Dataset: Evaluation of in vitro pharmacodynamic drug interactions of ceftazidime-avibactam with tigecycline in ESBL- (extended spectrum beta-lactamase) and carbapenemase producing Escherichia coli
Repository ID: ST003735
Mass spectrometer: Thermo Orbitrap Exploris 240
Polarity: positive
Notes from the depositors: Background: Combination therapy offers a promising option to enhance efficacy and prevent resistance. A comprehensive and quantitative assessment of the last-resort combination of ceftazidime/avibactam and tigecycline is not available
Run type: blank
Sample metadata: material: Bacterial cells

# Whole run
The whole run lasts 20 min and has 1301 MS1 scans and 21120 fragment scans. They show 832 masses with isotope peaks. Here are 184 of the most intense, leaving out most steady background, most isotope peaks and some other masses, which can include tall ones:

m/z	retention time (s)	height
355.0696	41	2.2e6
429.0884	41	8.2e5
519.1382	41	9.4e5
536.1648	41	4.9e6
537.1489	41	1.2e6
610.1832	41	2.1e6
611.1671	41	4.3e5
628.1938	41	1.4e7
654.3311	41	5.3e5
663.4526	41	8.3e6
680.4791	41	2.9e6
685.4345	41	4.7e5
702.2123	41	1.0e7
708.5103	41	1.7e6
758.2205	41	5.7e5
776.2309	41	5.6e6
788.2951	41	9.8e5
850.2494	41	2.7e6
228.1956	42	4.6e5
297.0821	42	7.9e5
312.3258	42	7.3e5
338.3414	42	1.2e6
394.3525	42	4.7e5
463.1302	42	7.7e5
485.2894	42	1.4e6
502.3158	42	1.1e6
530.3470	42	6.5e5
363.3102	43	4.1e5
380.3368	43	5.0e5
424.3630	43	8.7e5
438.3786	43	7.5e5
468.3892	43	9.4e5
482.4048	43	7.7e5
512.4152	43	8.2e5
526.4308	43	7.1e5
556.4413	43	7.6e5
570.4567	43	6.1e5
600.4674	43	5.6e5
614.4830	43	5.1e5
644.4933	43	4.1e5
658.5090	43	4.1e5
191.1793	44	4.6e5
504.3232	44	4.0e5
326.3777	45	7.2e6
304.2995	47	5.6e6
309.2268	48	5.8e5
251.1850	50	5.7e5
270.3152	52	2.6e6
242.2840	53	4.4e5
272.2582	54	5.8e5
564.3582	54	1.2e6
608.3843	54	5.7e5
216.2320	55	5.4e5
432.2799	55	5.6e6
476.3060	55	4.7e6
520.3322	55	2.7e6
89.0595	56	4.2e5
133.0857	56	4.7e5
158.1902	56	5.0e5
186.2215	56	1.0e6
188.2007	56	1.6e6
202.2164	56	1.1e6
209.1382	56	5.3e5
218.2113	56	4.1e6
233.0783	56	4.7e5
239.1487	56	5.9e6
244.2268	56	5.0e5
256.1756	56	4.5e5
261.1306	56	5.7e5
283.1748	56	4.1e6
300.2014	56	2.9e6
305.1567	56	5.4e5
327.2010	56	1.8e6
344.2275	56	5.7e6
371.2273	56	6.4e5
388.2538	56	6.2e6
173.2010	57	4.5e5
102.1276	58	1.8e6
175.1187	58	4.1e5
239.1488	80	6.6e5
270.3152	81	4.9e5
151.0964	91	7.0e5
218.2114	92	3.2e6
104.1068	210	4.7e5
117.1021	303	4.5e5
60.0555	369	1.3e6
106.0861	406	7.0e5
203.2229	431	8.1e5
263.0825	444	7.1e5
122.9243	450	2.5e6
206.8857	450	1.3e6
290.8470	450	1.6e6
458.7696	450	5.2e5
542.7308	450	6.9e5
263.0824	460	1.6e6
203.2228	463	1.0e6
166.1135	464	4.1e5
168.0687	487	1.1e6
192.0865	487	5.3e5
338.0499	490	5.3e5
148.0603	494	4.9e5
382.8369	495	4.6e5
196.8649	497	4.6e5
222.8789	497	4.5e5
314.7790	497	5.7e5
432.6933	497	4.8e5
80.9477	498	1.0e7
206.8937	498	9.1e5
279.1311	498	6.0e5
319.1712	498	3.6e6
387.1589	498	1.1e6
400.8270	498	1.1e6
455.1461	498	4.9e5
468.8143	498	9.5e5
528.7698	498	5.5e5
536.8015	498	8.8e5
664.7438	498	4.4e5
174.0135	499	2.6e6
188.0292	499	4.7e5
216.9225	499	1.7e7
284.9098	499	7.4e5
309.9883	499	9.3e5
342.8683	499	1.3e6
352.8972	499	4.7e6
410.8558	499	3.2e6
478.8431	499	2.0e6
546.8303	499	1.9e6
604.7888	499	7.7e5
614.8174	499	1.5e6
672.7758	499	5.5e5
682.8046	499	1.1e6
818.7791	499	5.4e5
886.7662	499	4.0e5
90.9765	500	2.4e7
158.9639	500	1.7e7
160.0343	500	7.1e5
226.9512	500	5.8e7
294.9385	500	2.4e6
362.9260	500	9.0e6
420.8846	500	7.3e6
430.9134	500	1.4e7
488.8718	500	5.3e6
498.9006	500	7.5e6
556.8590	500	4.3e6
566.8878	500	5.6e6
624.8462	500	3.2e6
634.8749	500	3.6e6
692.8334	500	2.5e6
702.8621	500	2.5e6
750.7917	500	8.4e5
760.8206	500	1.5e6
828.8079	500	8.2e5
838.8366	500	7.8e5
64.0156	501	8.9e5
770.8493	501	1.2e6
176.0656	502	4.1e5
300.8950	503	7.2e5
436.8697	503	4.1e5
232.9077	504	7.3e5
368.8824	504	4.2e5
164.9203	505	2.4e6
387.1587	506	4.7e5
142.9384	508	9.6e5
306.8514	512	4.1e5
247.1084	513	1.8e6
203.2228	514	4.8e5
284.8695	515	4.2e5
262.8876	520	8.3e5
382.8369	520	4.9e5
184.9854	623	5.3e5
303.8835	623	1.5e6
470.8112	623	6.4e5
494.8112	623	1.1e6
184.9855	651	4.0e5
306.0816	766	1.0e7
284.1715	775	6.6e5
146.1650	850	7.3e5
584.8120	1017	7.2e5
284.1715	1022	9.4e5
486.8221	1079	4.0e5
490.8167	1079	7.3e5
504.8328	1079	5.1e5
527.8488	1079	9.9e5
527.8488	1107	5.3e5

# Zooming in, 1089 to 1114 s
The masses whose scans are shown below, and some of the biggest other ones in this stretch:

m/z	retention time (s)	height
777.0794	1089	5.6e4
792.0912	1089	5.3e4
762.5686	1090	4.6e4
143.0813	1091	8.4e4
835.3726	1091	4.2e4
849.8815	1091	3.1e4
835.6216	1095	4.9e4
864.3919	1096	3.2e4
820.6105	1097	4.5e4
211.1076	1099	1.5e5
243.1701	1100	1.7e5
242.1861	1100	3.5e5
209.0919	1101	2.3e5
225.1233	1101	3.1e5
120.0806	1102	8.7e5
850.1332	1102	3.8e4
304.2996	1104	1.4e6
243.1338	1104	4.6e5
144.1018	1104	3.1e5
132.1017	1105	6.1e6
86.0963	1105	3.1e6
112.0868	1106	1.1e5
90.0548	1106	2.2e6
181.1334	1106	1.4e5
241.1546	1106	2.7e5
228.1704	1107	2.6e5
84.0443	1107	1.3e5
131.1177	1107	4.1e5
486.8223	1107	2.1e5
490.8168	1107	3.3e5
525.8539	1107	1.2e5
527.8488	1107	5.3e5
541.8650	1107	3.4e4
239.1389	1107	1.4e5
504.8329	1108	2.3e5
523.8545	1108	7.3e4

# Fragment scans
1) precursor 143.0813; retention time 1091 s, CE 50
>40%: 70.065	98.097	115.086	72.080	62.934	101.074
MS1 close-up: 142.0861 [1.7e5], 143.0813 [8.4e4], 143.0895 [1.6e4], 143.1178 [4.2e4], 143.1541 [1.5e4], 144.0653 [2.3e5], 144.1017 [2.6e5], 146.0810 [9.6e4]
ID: Composition C6H11N2O2+; not identified further. Confidence 0.98.
Possible structures for C6H10N2O2 [M+H]+ (probability):
0.16 Cyclo(-Ala-Ala), CC1NC(=O)C(C)NC1=O
0.03 3-(dimethylamino)pyrrolidine-2,5-dione, CN(C)C1CC(=O)NC1=O
0.81 something else
Annotated peaks:
70.065: C4H8N+ (loss of C2H3NO2)
72.080: C4H10N+ (loss of C2HNO2)
115.086: C5H11N2O+ (loss of CO)

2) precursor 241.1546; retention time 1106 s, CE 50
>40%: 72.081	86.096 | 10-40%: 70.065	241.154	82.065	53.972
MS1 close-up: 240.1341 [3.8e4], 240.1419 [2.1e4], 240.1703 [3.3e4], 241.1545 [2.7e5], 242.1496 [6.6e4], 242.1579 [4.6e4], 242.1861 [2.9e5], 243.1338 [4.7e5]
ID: Composition C12H21N2O3+; not identified further. Confidence 1.00. Class: Carboxylic acids and derivatives.
Annotated peaks:
70.065: C4H8N+
72.081: C4H10N+
82.065: C5H8N+
86.096: C5H12N+
241.154: C12H21N2O3+ (precursor)

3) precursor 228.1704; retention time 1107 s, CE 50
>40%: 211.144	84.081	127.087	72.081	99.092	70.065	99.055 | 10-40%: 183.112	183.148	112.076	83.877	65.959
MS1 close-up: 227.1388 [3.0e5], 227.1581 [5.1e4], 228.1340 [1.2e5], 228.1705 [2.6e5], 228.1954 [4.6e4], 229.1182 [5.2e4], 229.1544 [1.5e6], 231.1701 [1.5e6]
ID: Composition C11H22N3O2+; not identified further. Confidence 0.97.
Annotated peaks:
70.065: C4H8N+
72.081: C4H10N+
84.081: C5H10N+
99.055: C4H7N2O+
99.092: C5H11N2+
112.076: C6H10NO+
127.087: C6H11N2O+
183.112: C9H15N2O2+ (loss of C2H7N)
183.148: C10H19N2O+ (loss of CH3NO)
211.144: C11H19N2O2+ (loss of NH3)

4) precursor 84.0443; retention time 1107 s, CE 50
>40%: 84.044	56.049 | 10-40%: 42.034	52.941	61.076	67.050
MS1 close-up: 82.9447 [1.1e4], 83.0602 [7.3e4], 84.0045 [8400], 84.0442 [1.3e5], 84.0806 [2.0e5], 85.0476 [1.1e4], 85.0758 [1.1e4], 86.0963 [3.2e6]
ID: Composition C4H6NO+; not identified further. Confidence 0.95.
Annotated peaks:
42.034: C2H4N+ (loss of C2H2O)
56.049: C3H6N+ (loss of CO)
84.044: C4H6NO+ (precursor)

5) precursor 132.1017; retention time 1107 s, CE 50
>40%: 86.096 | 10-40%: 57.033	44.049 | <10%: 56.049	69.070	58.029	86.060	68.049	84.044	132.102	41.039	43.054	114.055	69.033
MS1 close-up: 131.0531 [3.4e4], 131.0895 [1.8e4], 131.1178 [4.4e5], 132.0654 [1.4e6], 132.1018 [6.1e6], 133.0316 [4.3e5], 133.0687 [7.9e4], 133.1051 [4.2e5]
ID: C6H13NO2, [M+H]+: Leucine or an isomer (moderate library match). CC(C)CC(N)C(=O)O.
Annotated peaks:
41.039: C3H5+ (loss of C3H9NO2)
43.054: C3H7+ (loss of C3H7NO2)
44.049: C2H6N+ (loss of C4H8O2)
69.070: C5H9+ (loss of CH5NO2)
86.096: C5H12N+ (loss of CH2O2)
132.102: C6H14NO2+ (precursor)

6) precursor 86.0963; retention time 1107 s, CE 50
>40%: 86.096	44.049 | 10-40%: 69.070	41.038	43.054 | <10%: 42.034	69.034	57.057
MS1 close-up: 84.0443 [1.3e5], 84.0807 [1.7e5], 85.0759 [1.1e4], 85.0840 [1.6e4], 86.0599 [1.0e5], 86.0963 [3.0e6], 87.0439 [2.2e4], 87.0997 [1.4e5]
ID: Composition C5H12N+; not identified further. May be an in-source fragment. Confidence 1.00.
Annotated peaks:
41.038: C3H5+ (loss of C2H7N)
42.034: C2H4N+ (loss of C3H8)
43.054: C3H7+ (loss of C2H5N)
44.049: C2H6N+ (loss of C3H6)
69.070: C5H9+ (loss of NH3)
86.096: C5H12N+ (precursor)

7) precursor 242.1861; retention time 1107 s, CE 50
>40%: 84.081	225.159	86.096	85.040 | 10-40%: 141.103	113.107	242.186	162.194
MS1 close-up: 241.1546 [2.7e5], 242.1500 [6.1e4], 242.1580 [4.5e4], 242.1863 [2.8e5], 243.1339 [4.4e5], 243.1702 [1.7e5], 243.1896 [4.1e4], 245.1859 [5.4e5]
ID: Composition C12H24N3O2+; not identified further. Confidence 0.98.
Annotated peaks:
84.081: C5H10N+
85.040: C3H5N2O+
86.096: C5H12N+
113.107: C6H13N2+
141.103: C7H13N2O+
225.159: C12H21N2O2+ (loss of NH3)
242.186: C12H24N3O2+ (precursor)

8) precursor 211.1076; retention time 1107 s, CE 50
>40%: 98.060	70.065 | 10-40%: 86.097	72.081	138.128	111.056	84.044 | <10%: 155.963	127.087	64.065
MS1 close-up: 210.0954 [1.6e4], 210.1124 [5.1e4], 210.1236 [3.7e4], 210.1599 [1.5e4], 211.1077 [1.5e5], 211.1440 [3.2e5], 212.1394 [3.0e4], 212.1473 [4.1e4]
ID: Composition C10H15N2O3+; not identified further. Confidence 0.99.
Annotated peaks:
70.065: C4H8N+
72.081: C4H10N+
84.044: C4H6NO+
86.097: C5H12N+
98.060: C5H8NO+
111.056: C5H7N2O+
127.087: C6H11N2O+ (loss of C4H4O2)

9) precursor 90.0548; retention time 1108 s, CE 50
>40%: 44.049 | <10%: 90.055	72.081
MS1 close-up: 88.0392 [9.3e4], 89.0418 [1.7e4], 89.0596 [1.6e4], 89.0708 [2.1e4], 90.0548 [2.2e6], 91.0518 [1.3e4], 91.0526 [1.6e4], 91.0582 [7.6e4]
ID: Composition C3H8NO2+; not identified further. Confidence 1.00.
Possible structures for C3H7NO2 [M+H]+ (probability):
0.26 Alanine, CC(N)C(=O)O
0.04 beta-Alanine, NCCC(=O)O
0.04 Sarcosine, CNCC(=O)O
0.66 something else
Annotated peaks:
44.049: C2H6N+ (loss of CH2O2)
90.055: C3H8NO2+ (precursor)

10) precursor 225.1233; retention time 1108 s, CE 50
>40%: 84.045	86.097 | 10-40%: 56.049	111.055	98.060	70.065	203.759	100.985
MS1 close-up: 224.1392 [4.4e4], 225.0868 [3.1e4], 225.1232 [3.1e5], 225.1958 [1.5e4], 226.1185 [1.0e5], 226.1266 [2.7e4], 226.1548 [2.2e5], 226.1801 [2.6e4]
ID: Composition C11H17N2O3+; not identified further. Confidence 0.99.
Annotated peaks:
56.049: C3H6N+
70.065: C4H8N+
84.045: C4H6NO+
86.097: C5H12N+
98.060: C5H8NO+
111.055: C5H7N2O+

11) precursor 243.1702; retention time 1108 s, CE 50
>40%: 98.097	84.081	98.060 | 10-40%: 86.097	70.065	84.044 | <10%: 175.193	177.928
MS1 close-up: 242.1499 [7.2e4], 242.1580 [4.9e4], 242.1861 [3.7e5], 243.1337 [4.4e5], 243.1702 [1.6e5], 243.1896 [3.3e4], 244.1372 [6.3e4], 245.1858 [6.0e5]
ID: Composition C12H23N2O3+; not identified further. Confidence 0.96.
Annotated peaks:
70.065: C4H8N+
84.044: C4H6NO+
84.081: C5H10N+
86.097: C5H12N+
98.060: C5H8NO+
98.097: C6H12N+

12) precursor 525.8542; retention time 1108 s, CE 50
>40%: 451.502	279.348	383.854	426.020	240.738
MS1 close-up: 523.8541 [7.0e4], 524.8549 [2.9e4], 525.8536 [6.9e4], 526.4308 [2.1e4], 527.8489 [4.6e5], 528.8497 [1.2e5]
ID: Reads as inorganic or metal-containing ion. Confidence 0.65.

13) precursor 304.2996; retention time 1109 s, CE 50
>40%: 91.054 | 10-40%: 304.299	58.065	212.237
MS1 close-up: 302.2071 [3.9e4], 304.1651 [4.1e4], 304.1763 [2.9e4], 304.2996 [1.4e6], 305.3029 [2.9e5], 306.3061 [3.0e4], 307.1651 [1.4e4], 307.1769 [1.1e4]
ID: Composition C21H38N+; not identified further. Confidence 1.00. Class: Benzene and substituted derivatives.
Annotated peaks:
58.065: C3H8N+
91.054: C7H7+
212.237: C14H30N+ (loss of C7H8)
304.299: C21H38N+ (precursor)

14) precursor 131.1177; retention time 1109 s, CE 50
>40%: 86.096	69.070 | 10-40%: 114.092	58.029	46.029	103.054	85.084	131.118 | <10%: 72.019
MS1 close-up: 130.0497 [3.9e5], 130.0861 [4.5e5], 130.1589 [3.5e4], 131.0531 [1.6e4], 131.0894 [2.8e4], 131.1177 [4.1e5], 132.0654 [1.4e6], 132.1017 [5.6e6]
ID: Likely formula C6H14N2O ([M+H]+, ion C6H15N2O+). Confidence 0.97. Class: Carboxylic acids and derivatives.
Possible structures for C6H14N2O [M+H]+ (probability):
0.45 N-(5-aminopentyl)formamide, NCCCCCNC=O
0.55 something else
Annotated peaks:
46.029: CH4NO+ (loss of C5H11N)
58.029: C2H4NO+ (loss of C4H11N)
69.070: C5H9+ (loss of CH6N2O)
86.096: C5H12N+ (loss of CH3NO)
114.092: C6H12NO+ (loss of NH3)
131.118: C6H15N2O+ (precursor)

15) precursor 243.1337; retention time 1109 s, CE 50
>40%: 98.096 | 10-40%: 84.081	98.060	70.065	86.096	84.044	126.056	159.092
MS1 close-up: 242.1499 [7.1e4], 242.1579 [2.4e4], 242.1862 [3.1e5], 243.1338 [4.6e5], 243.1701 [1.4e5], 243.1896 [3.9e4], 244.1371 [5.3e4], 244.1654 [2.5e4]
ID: Composition C11H19N2O4+; not identified further. Confidence 0.99.
Annotated peaks:
70.065: C4H8N+
84.044: C4H6NO+
84.081: C5H10N+
86.096: C5H12N+
98.060: C5H8NO+
98.096: C6H12N+
126.056: C6H8NO2+
159.092: C10H11N2+

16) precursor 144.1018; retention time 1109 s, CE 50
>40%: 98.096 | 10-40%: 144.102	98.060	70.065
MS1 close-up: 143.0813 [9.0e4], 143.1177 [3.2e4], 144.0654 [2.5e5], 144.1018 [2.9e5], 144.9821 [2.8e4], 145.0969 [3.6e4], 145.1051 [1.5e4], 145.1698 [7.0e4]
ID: Composition C7H14NO2+; not identified further. Confidence 1.00.
Annotated peaks:
70.065: C4H8N+ (loss of C3H6O2)
98.060: C5H8NO+ (loss of C2H6O)
98.096: C6H12N+ (loss of CH2O2)
144.102: C7H14NO2+ (precursor)

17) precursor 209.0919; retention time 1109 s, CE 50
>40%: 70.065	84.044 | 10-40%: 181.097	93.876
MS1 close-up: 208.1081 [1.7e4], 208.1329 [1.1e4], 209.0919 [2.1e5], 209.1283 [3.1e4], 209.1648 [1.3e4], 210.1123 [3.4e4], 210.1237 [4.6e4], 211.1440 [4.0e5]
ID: Composition C10H13N2O3+; not identified further. Confidence 1.00.
Possible structures (probability):
0.21 1,7-diazatricyclo[7.3.0.03,7]dodecane-2,6,8-trione, O=C1C2CCC(=O)N2C(=O)C2CCCN12 as [M+H]+
0.10 Cyclo(Pro-Glu), O=C(O)CCC1NC(=O)C2CCCN2C1=O as [M+H-H2O]+
0.06 PyroGlu-Pro, O=C1CCC(C(=O)N2CCCC2C(=O)O)N1 as [M+H-H2O]+
0.63 something else
Annotated peaks:
70.065: C4H8N+
84.044: C4H6NO+
181.097: C9H13N2O2+ (loss of CO)

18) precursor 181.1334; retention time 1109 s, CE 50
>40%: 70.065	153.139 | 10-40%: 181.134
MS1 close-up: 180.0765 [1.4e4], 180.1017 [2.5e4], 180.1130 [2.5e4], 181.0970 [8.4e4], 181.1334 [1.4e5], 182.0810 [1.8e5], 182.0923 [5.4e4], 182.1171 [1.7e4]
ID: Composition C10H17N2O+; not identified further. Confidence 1.00.
Annotated peaks:
70.065: C4H8N+
153.139: C9H17N2+ (loss of CO)
181.134: C10H17N2O+ (precursor)

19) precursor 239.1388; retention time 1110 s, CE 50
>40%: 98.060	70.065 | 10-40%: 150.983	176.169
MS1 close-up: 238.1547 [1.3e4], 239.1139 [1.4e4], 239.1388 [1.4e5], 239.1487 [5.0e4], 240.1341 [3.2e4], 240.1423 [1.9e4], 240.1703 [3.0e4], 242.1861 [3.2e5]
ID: Composition C12H19N2O3+; not identified further. Confidence 0.92.
Annotated peaks:
70.065: C4H8N+
98.060: C5H8NO+

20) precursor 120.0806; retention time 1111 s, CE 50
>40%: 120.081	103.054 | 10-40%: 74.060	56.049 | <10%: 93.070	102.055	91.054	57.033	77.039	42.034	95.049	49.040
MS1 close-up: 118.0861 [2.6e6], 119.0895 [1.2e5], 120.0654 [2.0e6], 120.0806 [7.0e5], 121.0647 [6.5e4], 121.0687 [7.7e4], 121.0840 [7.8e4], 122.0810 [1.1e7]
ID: Composition C8H10N+; not identified further. May be an in-source fragment. Confidence 1.00.
Annotated peaks:
42.034: C2H4N+ (loss of C6H6)
56.049: C3H6N+ (loss of C5H4)
77.039: C6H5+ (loss of C2H5N)
91.054: C7H7+ (loss of CH3N)
93.070: C7H9+ (loss of HCN)
103.054: C8H7+ (loss of NH3)
120.081: C8H10N+ (precursor)

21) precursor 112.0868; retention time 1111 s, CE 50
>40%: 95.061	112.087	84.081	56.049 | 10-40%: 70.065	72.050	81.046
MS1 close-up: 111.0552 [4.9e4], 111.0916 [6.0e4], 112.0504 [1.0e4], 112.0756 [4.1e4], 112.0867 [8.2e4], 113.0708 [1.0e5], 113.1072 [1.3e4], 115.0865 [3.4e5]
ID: Likely formula C5H9N3 ([M+H]+, ion C5H10N3+). Confidence 0.95.
Annotated peaks:
56.049: C3H6N+ (loss of C2H4N2)
70.065: C4H8N+ (loss of CH2N2)
95.061: C5H7N2+ (loss of NH3)
112.087: C5H10N3+ (precursor)

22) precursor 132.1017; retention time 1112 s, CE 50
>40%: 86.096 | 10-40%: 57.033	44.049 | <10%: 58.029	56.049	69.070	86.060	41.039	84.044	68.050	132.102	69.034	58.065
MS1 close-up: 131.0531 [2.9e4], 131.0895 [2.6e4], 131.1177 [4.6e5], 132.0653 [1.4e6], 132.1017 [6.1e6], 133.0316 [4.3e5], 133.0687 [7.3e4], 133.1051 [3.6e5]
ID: [M+H]+ of C6H13NO2. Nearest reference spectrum Leucine, CC(C)CC(N)C(=O)O; the fit is partial, so an isomer is as likely. The spectrum does not separate it from Norleucine (CCCCC(N)C(=O)O).
Annotated peaks:
41.039: C3H5+ (loss of C3H9NO2)
44.049: C2H6N+ (loss of C4H8O2)
69.070: C5H9+ (loss of CH5NO2)
86.096: C5H12N+ (loss of CH2O2)
132.102: C6H14NO2+ (precursor)

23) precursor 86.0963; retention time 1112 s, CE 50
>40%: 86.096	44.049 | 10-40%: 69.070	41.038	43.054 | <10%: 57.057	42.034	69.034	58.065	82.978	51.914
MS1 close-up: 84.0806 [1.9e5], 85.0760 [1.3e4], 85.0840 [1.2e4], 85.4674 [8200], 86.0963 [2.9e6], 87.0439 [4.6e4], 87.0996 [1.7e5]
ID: Composition C5H12N+; not identified further. May be an in-source fragment. Confidence 1.00.
Annotated peaks:
41.038: C3H5+ (loss of C2H7N)
42.034: C2H4N+ (loss of C3H8)
43.054: C3H7+ (loss of C2H5N)
44.049: C2H6N+ (loss of C3H6)
69.070: C5H9+ (loss of NH3)
86.096: C5H12N+ (precursor)

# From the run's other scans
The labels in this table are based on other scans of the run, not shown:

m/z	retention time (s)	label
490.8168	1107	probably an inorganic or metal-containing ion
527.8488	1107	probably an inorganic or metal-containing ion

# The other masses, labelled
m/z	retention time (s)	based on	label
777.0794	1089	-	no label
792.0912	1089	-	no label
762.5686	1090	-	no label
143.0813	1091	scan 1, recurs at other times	C6H11N2O2+ (perhaps background, or a peak's tail)
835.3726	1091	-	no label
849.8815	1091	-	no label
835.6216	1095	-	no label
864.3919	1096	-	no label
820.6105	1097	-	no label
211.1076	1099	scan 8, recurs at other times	C10H15N2O3+ (perhaps background, or a peak's tail)
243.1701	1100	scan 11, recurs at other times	C12H23N2O3+ (perhaps background, or a peak's tail)
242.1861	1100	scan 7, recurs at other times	C12H24N3O2+ (perhaps background, or a peak's tail)
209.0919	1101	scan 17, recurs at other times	C10H13N2O3+ (perhaps background, or a peak's tail)
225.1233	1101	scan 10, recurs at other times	C11H17N2O3+ (perhaps background, or a peak's tail)
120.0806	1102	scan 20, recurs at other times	C8H10N+ (perhaps background, or a peak's tail)
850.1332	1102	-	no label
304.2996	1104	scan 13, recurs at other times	C21H38N+ (perhaps background, or a peak's tail)
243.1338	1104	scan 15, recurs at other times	C11H19N2O4+ (perhaps background, or a peak's tail)
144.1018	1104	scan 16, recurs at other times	C7H14NO2+ (perhaps background, or a peak's tail)
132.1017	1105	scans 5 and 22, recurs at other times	tentatively Leucine or an isomer, C6H13NO2 [M+H]+ (perhaps background, or a peak's tail)
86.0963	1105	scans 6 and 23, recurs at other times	C5H12N+ (perhaps background, or a peak's tail)
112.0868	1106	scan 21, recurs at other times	probably C5H9N3 [M+H]+ (perhaps background, or a peak's tail)
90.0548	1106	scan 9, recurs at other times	C3H8NO2+ (perhaps background, or a peak's tail)
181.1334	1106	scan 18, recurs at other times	C10H17N2O+ (perhaps background, or a peak's tail)
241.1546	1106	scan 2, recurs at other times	C12H21N2O3+ (perhaps background, or a peak's tail)
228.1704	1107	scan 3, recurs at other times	C11H22N3O2+ (perhaps background, or a peak's tail)
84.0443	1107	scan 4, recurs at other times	C4H6NO+ (perhaps background, or a peak's tail)
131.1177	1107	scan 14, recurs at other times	probably C6H14N2O [M+H]+ (perhaps background, or a peak's tail)
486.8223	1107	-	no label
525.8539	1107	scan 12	probably an inorganic or metal-containing ion
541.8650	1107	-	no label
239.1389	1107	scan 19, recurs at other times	C12H19N2O3+ (perhaps background, or a peak's tail)
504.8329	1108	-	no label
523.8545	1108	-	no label